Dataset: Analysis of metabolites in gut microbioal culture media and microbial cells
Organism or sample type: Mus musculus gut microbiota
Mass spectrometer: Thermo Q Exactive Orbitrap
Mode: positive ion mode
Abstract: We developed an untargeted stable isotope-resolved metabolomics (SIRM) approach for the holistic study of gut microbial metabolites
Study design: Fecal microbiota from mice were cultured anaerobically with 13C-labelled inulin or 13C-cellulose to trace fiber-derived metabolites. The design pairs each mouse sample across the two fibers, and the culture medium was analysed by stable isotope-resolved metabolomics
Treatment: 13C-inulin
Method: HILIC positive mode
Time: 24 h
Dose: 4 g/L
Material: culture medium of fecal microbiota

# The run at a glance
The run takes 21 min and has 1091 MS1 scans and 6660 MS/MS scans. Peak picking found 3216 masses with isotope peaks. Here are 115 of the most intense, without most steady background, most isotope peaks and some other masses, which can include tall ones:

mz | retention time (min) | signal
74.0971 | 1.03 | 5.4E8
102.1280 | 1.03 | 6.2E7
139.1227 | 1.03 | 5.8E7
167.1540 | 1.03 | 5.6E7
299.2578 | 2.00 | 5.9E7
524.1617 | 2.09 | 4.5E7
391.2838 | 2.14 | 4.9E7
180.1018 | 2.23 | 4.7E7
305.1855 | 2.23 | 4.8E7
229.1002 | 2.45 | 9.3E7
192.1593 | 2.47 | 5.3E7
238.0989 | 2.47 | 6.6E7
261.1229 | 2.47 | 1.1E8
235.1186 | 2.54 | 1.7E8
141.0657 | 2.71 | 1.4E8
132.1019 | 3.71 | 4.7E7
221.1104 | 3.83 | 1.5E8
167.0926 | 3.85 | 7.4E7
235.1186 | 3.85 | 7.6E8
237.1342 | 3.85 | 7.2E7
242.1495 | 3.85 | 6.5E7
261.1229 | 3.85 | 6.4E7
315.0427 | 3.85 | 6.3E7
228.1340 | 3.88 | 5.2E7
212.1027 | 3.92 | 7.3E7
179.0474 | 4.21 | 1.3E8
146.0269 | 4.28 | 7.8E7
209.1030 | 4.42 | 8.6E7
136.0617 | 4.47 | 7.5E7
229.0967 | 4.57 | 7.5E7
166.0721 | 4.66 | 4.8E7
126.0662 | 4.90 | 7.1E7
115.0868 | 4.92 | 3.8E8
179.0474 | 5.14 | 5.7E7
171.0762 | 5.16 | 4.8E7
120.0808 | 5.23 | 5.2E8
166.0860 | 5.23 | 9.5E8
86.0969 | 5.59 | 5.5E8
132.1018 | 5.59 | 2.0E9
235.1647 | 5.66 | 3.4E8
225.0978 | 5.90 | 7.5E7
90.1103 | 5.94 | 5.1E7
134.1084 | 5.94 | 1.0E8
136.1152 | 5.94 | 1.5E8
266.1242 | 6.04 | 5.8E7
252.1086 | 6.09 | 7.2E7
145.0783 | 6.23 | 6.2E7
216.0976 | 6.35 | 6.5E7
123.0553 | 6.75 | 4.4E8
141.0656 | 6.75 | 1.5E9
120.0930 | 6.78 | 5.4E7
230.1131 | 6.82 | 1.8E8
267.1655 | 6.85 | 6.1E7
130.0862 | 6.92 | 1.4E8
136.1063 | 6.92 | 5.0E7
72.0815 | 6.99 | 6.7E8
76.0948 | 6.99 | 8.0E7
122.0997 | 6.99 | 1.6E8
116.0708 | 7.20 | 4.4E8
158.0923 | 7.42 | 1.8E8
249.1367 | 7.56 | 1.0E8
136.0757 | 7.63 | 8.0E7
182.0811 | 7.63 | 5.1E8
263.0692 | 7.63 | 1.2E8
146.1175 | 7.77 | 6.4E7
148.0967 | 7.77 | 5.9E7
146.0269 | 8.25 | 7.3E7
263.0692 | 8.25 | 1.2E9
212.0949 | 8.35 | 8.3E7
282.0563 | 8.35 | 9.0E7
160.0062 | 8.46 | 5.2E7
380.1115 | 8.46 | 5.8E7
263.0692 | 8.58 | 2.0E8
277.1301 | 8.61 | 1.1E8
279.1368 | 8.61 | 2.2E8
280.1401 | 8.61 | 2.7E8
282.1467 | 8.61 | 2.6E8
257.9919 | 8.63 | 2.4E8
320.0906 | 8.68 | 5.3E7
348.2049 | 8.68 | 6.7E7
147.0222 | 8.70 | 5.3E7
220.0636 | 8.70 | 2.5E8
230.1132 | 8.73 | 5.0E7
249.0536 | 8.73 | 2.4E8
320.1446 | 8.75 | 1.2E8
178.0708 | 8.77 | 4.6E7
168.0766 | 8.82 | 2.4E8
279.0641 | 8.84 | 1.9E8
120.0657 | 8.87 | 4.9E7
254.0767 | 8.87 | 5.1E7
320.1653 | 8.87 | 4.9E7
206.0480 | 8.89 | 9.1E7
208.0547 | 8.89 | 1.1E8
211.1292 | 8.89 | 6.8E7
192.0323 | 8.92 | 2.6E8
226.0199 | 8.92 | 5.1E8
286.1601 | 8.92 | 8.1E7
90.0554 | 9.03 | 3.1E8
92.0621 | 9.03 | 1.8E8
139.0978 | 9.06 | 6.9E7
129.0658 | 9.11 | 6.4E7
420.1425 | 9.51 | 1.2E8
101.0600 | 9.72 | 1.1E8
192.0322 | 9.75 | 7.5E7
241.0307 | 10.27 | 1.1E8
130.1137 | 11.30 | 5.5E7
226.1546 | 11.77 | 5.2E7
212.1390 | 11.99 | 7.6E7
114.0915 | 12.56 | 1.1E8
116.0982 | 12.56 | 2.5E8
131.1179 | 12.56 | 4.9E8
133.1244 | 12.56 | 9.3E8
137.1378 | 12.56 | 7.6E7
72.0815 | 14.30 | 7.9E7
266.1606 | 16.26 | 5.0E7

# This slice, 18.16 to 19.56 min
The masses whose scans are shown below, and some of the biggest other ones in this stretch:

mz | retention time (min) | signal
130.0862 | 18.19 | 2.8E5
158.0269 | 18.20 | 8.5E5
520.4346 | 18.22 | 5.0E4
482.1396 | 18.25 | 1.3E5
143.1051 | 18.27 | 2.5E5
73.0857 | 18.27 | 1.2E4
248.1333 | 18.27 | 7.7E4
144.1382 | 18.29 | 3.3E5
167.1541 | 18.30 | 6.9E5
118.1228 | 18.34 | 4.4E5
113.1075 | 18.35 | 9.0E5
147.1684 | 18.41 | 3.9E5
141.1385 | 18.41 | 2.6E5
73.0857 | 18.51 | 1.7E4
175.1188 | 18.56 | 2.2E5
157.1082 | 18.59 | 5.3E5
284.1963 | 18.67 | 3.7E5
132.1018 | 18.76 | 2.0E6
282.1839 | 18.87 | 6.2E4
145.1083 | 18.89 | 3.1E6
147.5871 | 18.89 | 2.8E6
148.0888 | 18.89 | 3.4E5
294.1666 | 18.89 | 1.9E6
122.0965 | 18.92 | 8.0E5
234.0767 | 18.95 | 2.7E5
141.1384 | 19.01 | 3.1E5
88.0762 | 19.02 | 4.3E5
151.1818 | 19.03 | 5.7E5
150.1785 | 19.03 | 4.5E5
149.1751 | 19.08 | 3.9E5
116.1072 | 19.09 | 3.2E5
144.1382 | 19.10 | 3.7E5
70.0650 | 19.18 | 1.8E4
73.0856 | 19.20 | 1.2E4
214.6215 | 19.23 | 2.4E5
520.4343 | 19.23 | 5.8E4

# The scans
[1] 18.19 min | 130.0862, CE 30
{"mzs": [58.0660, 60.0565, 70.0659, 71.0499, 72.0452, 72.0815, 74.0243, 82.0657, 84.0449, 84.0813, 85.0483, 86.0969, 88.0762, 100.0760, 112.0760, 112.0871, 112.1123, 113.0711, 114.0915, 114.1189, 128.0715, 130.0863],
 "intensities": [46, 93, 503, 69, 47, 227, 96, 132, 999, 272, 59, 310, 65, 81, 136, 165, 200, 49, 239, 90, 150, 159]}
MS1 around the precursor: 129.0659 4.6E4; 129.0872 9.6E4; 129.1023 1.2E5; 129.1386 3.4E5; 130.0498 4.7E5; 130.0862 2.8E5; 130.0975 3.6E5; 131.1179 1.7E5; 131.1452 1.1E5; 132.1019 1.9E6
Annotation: Likely formula C6H11NO2 ([M+H]+, ion C6H12NO2+). Estimated probability 0.87. The spectrum may be mixed.
Peaks: 58.0660 C3H8N+ (loss of C3H4O2); 70.0659 C4H8N+ (loss of C2H4O2); 71.0499 C4H7O+ (loss of C2H5NO); 72.0452 C3H6NO+ (loss of C3H6O); 72.0815 C4H10N+ (loss of C2H2O2); 74.0243 C2H4NO2+ (loss of C4H8); 82.0657 C5H8N+ (loss of CH4O2); 84.0449 C4H6NO+ (loss of C2H6O); 84.0813 C5H10N+ (loss of CH2O2); 86.0969 C5H12N+ (loss of CO2); 88.0762 C4H10NO+ (loss of C2H2O); 100.0760 C5H10NO+ (loss of CH2O); 112.0760 C6H10NO+ (loss of H2O); 130.0863 C6H12NO2+ (precursor)

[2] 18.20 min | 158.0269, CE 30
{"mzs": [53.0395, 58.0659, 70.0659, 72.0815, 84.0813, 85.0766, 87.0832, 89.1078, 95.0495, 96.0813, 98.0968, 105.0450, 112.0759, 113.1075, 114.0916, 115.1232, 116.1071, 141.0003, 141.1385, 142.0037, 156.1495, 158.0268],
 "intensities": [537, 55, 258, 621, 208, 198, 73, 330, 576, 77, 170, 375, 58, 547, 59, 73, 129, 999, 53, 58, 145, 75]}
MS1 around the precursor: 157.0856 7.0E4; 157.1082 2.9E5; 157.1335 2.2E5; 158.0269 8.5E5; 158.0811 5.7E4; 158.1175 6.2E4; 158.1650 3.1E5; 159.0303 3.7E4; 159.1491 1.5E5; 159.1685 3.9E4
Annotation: Tentatively Benzenesulfonamide, NS(=O)(=O)c1ccccc1 (C6H7NO2S, [M+H]+).

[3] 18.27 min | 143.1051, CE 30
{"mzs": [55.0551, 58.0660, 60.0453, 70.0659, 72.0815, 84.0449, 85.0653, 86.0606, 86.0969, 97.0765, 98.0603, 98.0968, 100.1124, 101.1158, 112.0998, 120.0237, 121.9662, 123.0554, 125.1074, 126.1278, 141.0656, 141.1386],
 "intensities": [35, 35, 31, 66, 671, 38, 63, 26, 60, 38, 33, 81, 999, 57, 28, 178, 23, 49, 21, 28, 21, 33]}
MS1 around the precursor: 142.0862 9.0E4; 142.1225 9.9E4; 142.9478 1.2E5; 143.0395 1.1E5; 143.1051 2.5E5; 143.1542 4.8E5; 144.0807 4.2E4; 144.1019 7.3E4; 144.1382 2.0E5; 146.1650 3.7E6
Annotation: Low-mass fragments fit 98.0968 C6H12N+, 86.0969 C5H12N+, 85.0653 C5H9O+, 72.0815 C4H10N+. No confident formula. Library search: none. The spectrum may be mixed.

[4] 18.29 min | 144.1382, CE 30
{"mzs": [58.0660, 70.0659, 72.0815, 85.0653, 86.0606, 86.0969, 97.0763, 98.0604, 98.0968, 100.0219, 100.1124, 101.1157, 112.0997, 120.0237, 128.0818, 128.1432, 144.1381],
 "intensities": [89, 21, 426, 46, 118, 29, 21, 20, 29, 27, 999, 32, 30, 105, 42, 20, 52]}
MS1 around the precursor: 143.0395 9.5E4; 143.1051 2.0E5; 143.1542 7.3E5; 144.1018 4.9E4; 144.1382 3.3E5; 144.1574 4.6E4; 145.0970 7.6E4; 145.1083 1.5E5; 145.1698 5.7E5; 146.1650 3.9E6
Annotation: Likely formula C8H17NO ([M+H]+, ion C8H18NO+). Estimated probability 0.89.
Peaks: 58.0660 C3H8N+ (loss of C5H10O); 72.0815 C4H10N+ (loss of C4H8O); 85.0653 C5H9O+ (loss of C3H9N); 86.0606 C4H8NO+ (loss of C4H10); 100.1124 C6H14N+ (loss of C2H4O); 144.1381 C8H18NO+ (precursor)
Possible structures for C8H17NO [M+H]+ (probability): 3-(diethylamino)butan-2-one, CCN(CC)C(C)C(C)=O: 0.12; 2-ethenoxy-N,N-diethylethanamine, C=COCCN(CC)CC: 0.03; something else: 0.85

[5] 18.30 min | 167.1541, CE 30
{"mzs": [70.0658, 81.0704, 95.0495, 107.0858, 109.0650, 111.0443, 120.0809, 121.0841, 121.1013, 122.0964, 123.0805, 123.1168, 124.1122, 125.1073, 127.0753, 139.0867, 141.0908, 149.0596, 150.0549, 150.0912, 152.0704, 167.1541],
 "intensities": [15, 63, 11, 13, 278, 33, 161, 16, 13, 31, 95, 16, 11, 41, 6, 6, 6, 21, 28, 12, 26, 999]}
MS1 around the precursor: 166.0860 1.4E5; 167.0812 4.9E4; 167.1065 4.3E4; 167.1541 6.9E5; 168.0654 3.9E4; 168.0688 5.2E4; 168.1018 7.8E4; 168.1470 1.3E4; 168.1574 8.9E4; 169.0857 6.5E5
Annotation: Ion formula C10H19N2+; adduct and structure open. Another ion of the same compound would help confirm this.

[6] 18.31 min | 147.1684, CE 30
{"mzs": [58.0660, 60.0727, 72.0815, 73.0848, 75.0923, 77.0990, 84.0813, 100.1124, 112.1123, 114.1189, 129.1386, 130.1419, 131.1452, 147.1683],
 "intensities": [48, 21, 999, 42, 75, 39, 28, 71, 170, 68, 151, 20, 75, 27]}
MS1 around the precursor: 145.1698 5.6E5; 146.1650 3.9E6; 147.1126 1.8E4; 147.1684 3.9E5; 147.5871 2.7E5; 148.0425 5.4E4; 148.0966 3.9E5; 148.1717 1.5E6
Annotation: [M+H]+ of C7H19N3, probably spermidine, NCCCCNCCCN. Estimated probability 0.89. Likely class: Organonitrogen compounds. What was isolated is the M+1 isotope of that ion.

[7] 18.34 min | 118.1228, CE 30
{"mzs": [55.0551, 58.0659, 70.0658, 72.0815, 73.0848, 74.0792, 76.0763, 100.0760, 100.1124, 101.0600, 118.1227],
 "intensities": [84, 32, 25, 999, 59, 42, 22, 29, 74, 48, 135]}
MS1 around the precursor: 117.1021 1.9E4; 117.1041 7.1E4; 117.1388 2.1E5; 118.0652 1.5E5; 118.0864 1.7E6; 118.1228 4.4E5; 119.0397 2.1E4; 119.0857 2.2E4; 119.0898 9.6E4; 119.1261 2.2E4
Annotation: Tentatively N,N-Diethylethanolamine, CCN(CC)CCO (C6H15NO, [M+H]+). Estimated probability 0.62. Likely class: Organonitrogen compounds. The spectrum may be mixed.
Peaks: 55.0551 C4H7+; 72.0815 C4H10N+ (loss of C2H6O); 100.1124 C6H14N+ (loss of H2O); 118.1227 C6H16NO+ (precursor)
Possible structures for C6H15NO [M+H]+ (probability): N,N-Diethylethanolamine, CCN(CC)CCO: 0.62; something else: 0.38

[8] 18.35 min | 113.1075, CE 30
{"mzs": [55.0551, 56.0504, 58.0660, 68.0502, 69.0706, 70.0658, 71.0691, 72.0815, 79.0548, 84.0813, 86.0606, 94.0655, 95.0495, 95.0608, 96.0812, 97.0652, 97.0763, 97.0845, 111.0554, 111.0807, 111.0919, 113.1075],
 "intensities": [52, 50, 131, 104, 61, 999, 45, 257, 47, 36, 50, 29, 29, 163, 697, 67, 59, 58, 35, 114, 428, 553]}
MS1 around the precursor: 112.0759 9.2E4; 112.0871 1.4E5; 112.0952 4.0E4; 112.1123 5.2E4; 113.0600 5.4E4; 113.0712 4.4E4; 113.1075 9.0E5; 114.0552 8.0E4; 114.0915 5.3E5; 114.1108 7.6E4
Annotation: Likely formula C6H12N2 ([M+H]+, ion C6H13N2+). Estimated probability 0.87.
Peaks: 55.0551 C4H7+ (loss of C2H6N2); 56.0504 C3H6N+ (loss of C3H7N); 58.0660 C3H8N+ (loss of C3H5N); 68.0502 C4H6N+ (loss of C2H7N); 69.0706 C5H9+ (loss of CH4N2); 70.0658 C4H8N+ (loss of C2H5N); 72.0815 C4H10N+ (loss of C2H3N); 96.0812 C6H10N+ (loss of NH3); 97.0763 C5H9N2+ (loss of CH4); 113.1075 C6H13N2+ (precursor)

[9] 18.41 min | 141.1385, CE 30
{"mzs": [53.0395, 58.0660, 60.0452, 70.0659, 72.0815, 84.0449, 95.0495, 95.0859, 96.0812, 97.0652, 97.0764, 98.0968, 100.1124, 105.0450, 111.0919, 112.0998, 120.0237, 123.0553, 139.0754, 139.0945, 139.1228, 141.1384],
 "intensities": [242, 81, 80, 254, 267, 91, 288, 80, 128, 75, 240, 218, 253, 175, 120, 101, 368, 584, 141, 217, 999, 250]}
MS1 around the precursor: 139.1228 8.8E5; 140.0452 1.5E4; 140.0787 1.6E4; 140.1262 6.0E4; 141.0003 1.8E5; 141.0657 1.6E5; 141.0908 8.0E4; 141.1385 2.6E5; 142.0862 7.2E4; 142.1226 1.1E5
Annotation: Likely formula C8H16N2 ([M+H]+, ion C8H17N2+). The spectrum may be mixed.

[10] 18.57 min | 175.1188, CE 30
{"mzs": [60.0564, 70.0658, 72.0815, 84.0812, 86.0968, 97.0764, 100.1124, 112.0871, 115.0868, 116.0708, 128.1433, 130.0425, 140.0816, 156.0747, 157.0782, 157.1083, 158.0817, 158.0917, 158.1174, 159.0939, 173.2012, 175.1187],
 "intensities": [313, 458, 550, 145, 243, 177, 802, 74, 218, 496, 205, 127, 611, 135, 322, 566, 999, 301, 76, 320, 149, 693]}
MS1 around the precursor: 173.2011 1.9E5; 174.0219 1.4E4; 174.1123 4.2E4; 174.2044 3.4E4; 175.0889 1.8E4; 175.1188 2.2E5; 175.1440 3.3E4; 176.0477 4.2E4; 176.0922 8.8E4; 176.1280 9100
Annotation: Likely formula C6H14N4O2 ([M+H]+, ion C6H15N4O2+). Estimated probability 0.78.
Peaks: 70.0658 C4H8N+; 72.0815 C4H10N+; 84.0812 C5H10N+ (loss of CH5N3O2); 86.0968 C5H12N+ (loss of CH3N3O2); 97.0764 C5H9N2+ (loss of CH6N2O2); 112.0871 C5H10N3+ (loss of CH5NO2); 115.0868 C5H11N2O+ (loss of CH4N2O); 116.0708 C5H10NO2+ (loss of CH5N3); 140.0816 C6H10N3O+ (loss of H2O + NH3); 157.1083 C6H13N4O+ (loss of H2O); 158.0917 C6H12N3O2+ (loss of NH3); 175.1187 C6H15N4O2+ (precursor)
Possible structures for C6H14N4O2 [M+H]+ (probability): Arginine, NC(N)=NCCCC(N)C(=O)O: 0.24; something else: 0.76

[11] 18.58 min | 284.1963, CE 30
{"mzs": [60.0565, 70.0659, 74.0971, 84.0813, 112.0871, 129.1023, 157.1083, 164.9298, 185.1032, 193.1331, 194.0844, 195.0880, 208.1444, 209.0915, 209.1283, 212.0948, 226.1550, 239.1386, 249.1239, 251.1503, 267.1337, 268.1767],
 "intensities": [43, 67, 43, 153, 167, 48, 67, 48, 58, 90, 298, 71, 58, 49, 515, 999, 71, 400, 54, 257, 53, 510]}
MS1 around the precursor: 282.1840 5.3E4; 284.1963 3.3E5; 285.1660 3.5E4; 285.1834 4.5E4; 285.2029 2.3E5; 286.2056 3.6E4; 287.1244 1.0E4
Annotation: Losses from the precursor: C2H7N to 239.1386. Low-mass fragments fit 112.0871 C5H10N3+, 84.0813 C5H10N+. No confident formula. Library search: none.

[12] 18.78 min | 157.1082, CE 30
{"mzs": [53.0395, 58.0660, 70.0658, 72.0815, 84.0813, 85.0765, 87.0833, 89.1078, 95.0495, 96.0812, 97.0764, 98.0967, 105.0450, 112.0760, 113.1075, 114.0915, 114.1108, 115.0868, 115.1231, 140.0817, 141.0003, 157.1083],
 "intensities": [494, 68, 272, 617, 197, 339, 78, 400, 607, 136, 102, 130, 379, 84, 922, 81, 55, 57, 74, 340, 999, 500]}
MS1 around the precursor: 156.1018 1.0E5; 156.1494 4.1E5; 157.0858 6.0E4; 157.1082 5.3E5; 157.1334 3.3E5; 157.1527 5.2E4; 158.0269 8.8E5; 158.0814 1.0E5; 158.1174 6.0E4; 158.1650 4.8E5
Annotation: Ion formula C6H13N4O+; adduct and structure open. Another ion of the same compound would help confirm this.

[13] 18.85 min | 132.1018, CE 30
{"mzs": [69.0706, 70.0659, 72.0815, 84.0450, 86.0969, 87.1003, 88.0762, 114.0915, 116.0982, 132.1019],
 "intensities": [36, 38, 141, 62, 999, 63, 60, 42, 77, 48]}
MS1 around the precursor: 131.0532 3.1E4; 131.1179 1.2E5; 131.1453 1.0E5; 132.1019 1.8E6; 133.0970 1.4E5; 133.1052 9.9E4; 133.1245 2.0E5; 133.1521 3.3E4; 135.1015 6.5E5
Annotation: Tentatively Leucine, CC(C)CC(N)C(=O)O or a related isomer (C6H13NO2, [M+H]+). Estimated probability 0.53. Likely class: Carboxylic acids and derivatives.
Peaks: 72.0815 C4H10N+ (loss of C2H4O2); 84.0450 C4H6NO+; 86.0969 C5H12N+ (loss of CH2O2); 88.0762 C4H10NO+ (loss of C2H4O); 114.0915 C6H12NO+ (loss of H2O); 132.1019 C6H14NO2+ (precursor)
Possible structures for C6H13NO2 [M+H]+ (probability): Leucine, CC(C)CC(N)C(=O)O: 0.39; Isoleucine, CCC(C)C(N)C(=O)O: 0.09; something else: 0.52

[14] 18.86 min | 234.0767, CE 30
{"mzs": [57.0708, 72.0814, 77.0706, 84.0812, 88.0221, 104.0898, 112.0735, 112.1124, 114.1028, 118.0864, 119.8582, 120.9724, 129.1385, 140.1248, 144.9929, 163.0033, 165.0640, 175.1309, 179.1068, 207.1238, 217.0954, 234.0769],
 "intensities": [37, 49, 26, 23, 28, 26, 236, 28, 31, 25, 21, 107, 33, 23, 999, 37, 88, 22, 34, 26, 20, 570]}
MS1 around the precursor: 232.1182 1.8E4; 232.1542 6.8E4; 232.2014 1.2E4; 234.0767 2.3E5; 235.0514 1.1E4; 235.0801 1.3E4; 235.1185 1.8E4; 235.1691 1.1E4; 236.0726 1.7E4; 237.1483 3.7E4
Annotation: Likely formula C7H17NO4S ([M+Na]+, ion C7H17NNaO4S+). Estimated probability 0.84. Likely class: Organic sulfonic acids and derivatives.
Peaks: 72.0814 C4H10N+; 112.0735 C4H11NNaO+; 144.9929 C3H6NaO3S+ (loss of C4H11NO); 234.0769 C7H17NNaO4S+ (precursor)
Possible structures for C7H17NO4S [M+Na]+ (probability): C[N+](C)(CCO)CCCS(=O)(=O)[O-]: 0.48; something else: 0.52

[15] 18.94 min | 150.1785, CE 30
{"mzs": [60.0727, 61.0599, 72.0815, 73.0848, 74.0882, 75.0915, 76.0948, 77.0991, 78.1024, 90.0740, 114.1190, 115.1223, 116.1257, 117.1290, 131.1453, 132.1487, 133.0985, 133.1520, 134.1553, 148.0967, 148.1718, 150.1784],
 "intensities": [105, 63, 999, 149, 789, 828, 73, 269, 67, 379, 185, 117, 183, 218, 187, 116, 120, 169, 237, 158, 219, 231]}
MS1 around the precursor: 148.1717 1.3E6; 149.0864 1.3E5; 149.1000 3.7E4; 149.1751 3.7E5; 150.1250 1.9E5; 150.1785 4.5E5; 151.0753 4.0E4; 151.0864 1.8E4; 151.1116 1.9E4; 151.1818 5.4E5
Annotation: Losses from the precursor: NH3 to 133.1520. No confident formula. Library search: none.

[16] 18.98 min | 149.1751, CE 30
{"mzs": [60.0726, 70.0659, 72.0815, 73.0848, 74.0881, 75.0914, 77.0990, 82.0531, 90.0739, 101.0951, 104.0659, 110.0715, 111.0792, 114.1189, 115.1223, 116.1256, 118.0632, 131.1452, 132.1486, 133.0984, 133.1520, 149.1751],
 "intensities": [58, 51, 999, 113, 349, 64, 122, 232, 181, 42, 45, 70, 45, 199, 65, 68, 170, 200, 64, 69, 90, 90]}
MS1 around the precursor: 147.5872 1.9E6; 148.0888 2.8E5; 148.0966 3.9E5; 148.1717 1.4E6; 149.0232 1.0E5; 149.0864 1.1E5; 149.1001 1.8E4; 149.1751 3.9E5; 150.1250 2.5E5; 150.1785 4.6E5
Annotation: No confident formula. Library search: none.

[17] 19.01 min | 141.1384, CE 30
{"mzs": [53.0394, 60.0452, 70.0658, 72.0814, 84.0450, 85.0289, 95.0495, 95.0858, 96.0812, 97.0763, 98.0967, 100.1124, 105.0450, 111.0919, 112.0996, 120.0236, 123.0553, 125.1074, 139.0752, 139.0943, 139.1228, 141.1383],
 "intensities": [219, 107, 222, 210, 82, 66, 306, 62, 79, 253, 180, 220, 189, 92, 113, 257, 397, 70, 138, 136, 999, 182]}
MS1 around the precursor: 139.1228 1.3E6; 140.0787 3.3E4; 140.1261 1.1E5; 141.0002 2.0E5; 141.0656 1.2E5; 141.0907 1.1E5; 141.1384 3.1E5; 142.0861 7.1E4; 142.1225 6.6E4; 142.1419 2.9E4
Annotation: Likely formula C8H16N2 ([M+H]+, ion C8H17N2+). The spectrum may be mixed.

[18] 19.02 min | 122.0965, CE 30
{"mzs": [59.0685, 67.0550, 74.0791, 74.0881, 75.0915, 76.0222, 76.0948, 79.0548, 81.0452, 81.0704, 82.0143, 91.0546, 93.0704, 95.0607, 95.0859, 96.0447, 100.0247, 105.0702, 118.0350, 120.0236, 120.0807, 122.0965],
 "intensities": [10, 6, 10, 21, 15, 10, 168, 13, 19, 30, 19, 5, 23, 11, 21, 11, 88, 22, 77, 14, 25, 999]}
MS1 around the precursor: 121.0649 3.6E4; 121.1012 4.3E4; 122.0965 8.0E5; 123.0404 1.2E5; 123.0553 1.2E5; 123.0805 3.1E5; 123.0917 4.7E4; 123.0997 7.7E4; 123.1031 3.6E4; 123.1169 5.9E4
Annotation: Best ion formula, uncertain: C8H12N+. Another ion of the same compound would help confirm this.

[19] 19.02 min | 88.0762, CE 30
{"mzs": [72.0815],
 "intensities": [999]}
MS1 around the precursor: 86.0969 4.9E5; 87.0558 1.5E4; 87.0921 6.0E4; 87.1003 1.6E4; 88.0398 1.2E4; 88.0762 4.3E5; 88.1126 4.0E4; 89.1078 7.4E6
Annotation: Ion formula C4H10NO+; adduct and structure open.

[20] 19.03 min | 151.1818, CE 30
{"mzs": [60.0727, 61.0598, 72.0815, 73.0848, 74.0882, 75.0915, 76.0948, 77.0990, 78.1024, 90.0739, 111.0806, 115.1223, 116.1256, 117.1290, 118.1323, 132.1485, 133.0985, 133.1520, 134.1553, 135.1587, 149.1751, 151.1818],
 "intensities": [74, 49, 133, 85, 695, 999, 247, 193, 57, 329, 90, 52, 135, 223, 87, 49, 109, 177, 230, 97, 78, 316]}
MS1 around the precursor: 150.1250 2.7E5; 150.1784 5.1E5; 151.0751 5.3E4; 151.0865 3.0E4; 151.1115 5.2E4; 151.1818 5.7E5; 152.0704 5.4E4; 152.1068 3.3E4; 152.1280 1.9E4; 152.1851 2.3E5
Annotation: Losses from the precursor: NH3 to 134.1553. No confident formula. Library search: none.

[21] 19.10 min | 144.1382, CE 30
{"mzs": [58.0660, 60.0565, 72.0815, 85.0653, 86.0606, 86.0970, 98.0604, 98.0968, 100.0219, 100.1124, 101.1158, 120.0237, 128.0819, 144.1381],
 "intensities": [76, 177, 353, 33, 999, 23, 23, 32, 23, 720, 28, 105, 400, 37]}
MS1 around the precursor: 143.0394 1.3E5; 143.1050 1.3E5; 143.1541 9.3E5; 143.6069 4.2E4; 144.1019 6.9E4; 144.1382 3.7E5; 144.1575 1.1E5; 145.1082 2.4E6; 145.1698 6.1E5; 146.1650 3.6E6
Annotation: Likely formula C8H17NO ([M+H]+, ion C8H18NO+). Estimated probability 0.75.
Peaks: 58.0660 C3H8N+ (loss of C5H10O); 72.0815 C4H10N+ (loss of C4H8O); 86.0606 C4H8NO+ (loss of C4H10); 100.1124 C6H14N+ (loss of C2H4O); 144.1381 C8H18NO+ (precursor)

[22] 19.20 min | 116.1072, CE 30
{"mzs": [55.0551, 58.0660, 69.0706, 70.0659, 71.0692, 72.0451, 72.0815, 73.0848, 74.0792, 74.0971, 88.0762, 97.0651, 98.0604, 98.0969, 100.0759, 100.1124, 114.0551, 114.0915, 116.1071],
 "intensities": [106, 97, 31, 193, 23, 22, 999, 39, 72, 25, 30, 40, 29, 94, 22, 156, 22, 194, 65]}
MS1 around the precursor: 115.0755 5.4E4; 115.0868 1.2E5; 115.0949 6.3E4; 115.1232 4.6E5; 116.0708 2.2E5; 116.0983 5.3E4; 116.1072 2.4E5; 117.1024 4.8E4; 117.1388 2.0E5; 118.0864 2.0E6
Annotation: Ion formula C6H14NO+; adduct and structure open. Estimated probability 0.99.
Peaks: 55.0551 C4H7+ (loss of C2H7NO); 58.0660 C3H8N+ (loss of C3H6O); 70.0659 C4H8N+ (loss of C2H6O); 72.0815 C4H10N+ (loss of C2H4O); 98.0969 C6H12N+ (loss of H2O); 116.1071 C6H14NO+ (precursor)

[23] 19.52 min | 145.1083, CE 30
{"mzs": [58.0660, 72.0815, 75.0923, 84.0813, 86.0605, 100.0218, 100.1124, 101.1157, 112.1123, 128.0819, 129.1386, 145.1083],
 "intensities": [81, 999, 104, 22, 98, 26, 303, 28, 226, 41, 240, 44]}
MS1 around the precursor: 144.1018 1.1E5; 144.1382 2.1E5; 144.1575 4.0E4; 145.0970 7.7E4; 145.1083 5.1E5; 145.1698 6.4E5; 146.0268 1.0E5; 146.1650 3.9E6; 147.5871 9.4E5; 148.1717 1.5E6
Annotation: Likely formula C5H12N4O ([M+H]+, ion C5H13N4O+). Estimated probability 0.97.
Peaks: 58.0660 C3H8N+ (loss of C2H5N3O); 72.0815 C4H10N+ (loss of CH3N3O); 75.0923 C3H11N2+ (loss of C2H2N2O); 86.0605 C4H8NO+ (loss of CH5N3); 128.0819 C5H10N3O+ (loss of NH3); 145.1083 C5H13N4O+ (precursor)
Possible structures for C5H12N4O [M+H]+ (probability): N-[3-(diaminomethylideneamino)propyl]formamide, NC(N)=NCCCNC=O: 0.23; 4-guanidinobutanamide, NC(=O)CCCN=C(N)N: 0.17; something else: 0.60

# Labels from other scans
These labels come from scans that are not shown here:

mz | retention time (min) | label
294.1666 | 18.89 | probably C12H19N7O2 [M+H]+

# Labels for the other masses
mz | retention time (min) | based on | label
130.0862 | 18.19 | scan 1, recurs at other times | probably C6H11NO2 [M+H]+ (the spectrum may be mixed) (perhaps background, or a peak's tail)
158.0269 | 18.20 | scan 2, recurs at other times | tentatively Benzenesulfonamide, C6H7NO2S [M+H]+ (perhaps background, or a peak's tail)
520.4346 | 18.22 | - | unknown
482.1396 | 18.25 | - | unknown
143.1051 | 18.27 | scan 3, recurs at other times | unknown (perhaps background, or a peak's tail)
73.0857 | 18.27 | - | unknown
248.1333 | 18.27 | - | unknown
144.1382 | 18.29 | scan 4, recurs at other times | probably C8H17NO [M+H]+ (perhaps background, or a peak's tail)
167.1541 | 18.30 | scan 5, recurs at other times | probably C10H19N2+ (perhaps background, or a peak's tail)
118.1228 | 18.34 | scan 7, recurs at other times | tentatively N,N-Diethylethanolamine, C6H15NO [M+H]+ (the spectrum may be mixed), usually a lab contaminant (perhaps background, or a peak's tail)
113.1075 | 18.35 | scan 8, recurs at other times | probably C6H12N2 [M+H]+ (perhaps background, or a peak's tail)
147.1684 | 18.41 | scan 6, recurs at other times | perhaps an isotope peak of C7H20N3+ (perhaps background, or a peak's tail)
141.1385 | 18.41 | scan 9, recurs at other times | probably C8H16N2 [M+H]+ (the spectrum may be mixed) (perhaps background, or a peak's tail)
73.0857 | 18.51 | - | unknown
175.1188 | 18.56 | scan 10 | probably C6H14N4O2 [M+H]+
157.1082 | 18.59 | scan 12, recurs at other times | probably C6H13N4O+ (perhaps background, or a peak's tail)
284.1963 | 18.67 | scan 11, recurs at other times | unknown (perhaps background, or a peak's tail)
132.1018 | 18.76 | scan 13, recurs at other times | tentatively Leucine or an isomer, C6H13NO2 [M+H]+ (perhaps background, or a peak's tail)
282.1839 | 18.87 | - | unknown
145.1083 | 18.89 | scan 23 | probably C5H12N4O [M+H]+
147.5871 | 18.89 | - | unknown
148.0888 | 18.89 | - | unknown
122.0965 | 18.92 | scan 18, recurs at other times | tentatively C8H12N+ (perhaps background, or a peak's tail)
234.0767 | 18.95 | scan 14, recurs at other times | probably C7H17NO4S [M+Na]+ (perhaps background, or a peak's tail)
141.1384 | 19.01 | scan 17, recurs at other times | probably C8H16N2 [M+H]+ (the spectrum may be mixed) (perhaps background, or a peak's tail)
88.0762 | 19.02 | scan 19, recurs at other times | probably C4H10NO+ (perhaps background, or a peak's tail)
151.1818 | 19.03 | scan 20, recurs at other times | unknown (perhaps background, or a peak's tail)
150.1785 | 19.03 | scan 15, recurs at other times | unknown (perhaps background, or a peak's tail)
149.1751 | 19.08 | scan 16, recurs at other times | unknown (perhaps background, or a peak's tail)
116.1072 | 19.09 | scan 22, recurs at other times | C6H14NO+ (perhaps background, or a peak's tail)
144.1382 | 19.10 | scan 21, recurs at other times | probably C8H17NO [M+H]+ (perhaps background, or a peak's tail)
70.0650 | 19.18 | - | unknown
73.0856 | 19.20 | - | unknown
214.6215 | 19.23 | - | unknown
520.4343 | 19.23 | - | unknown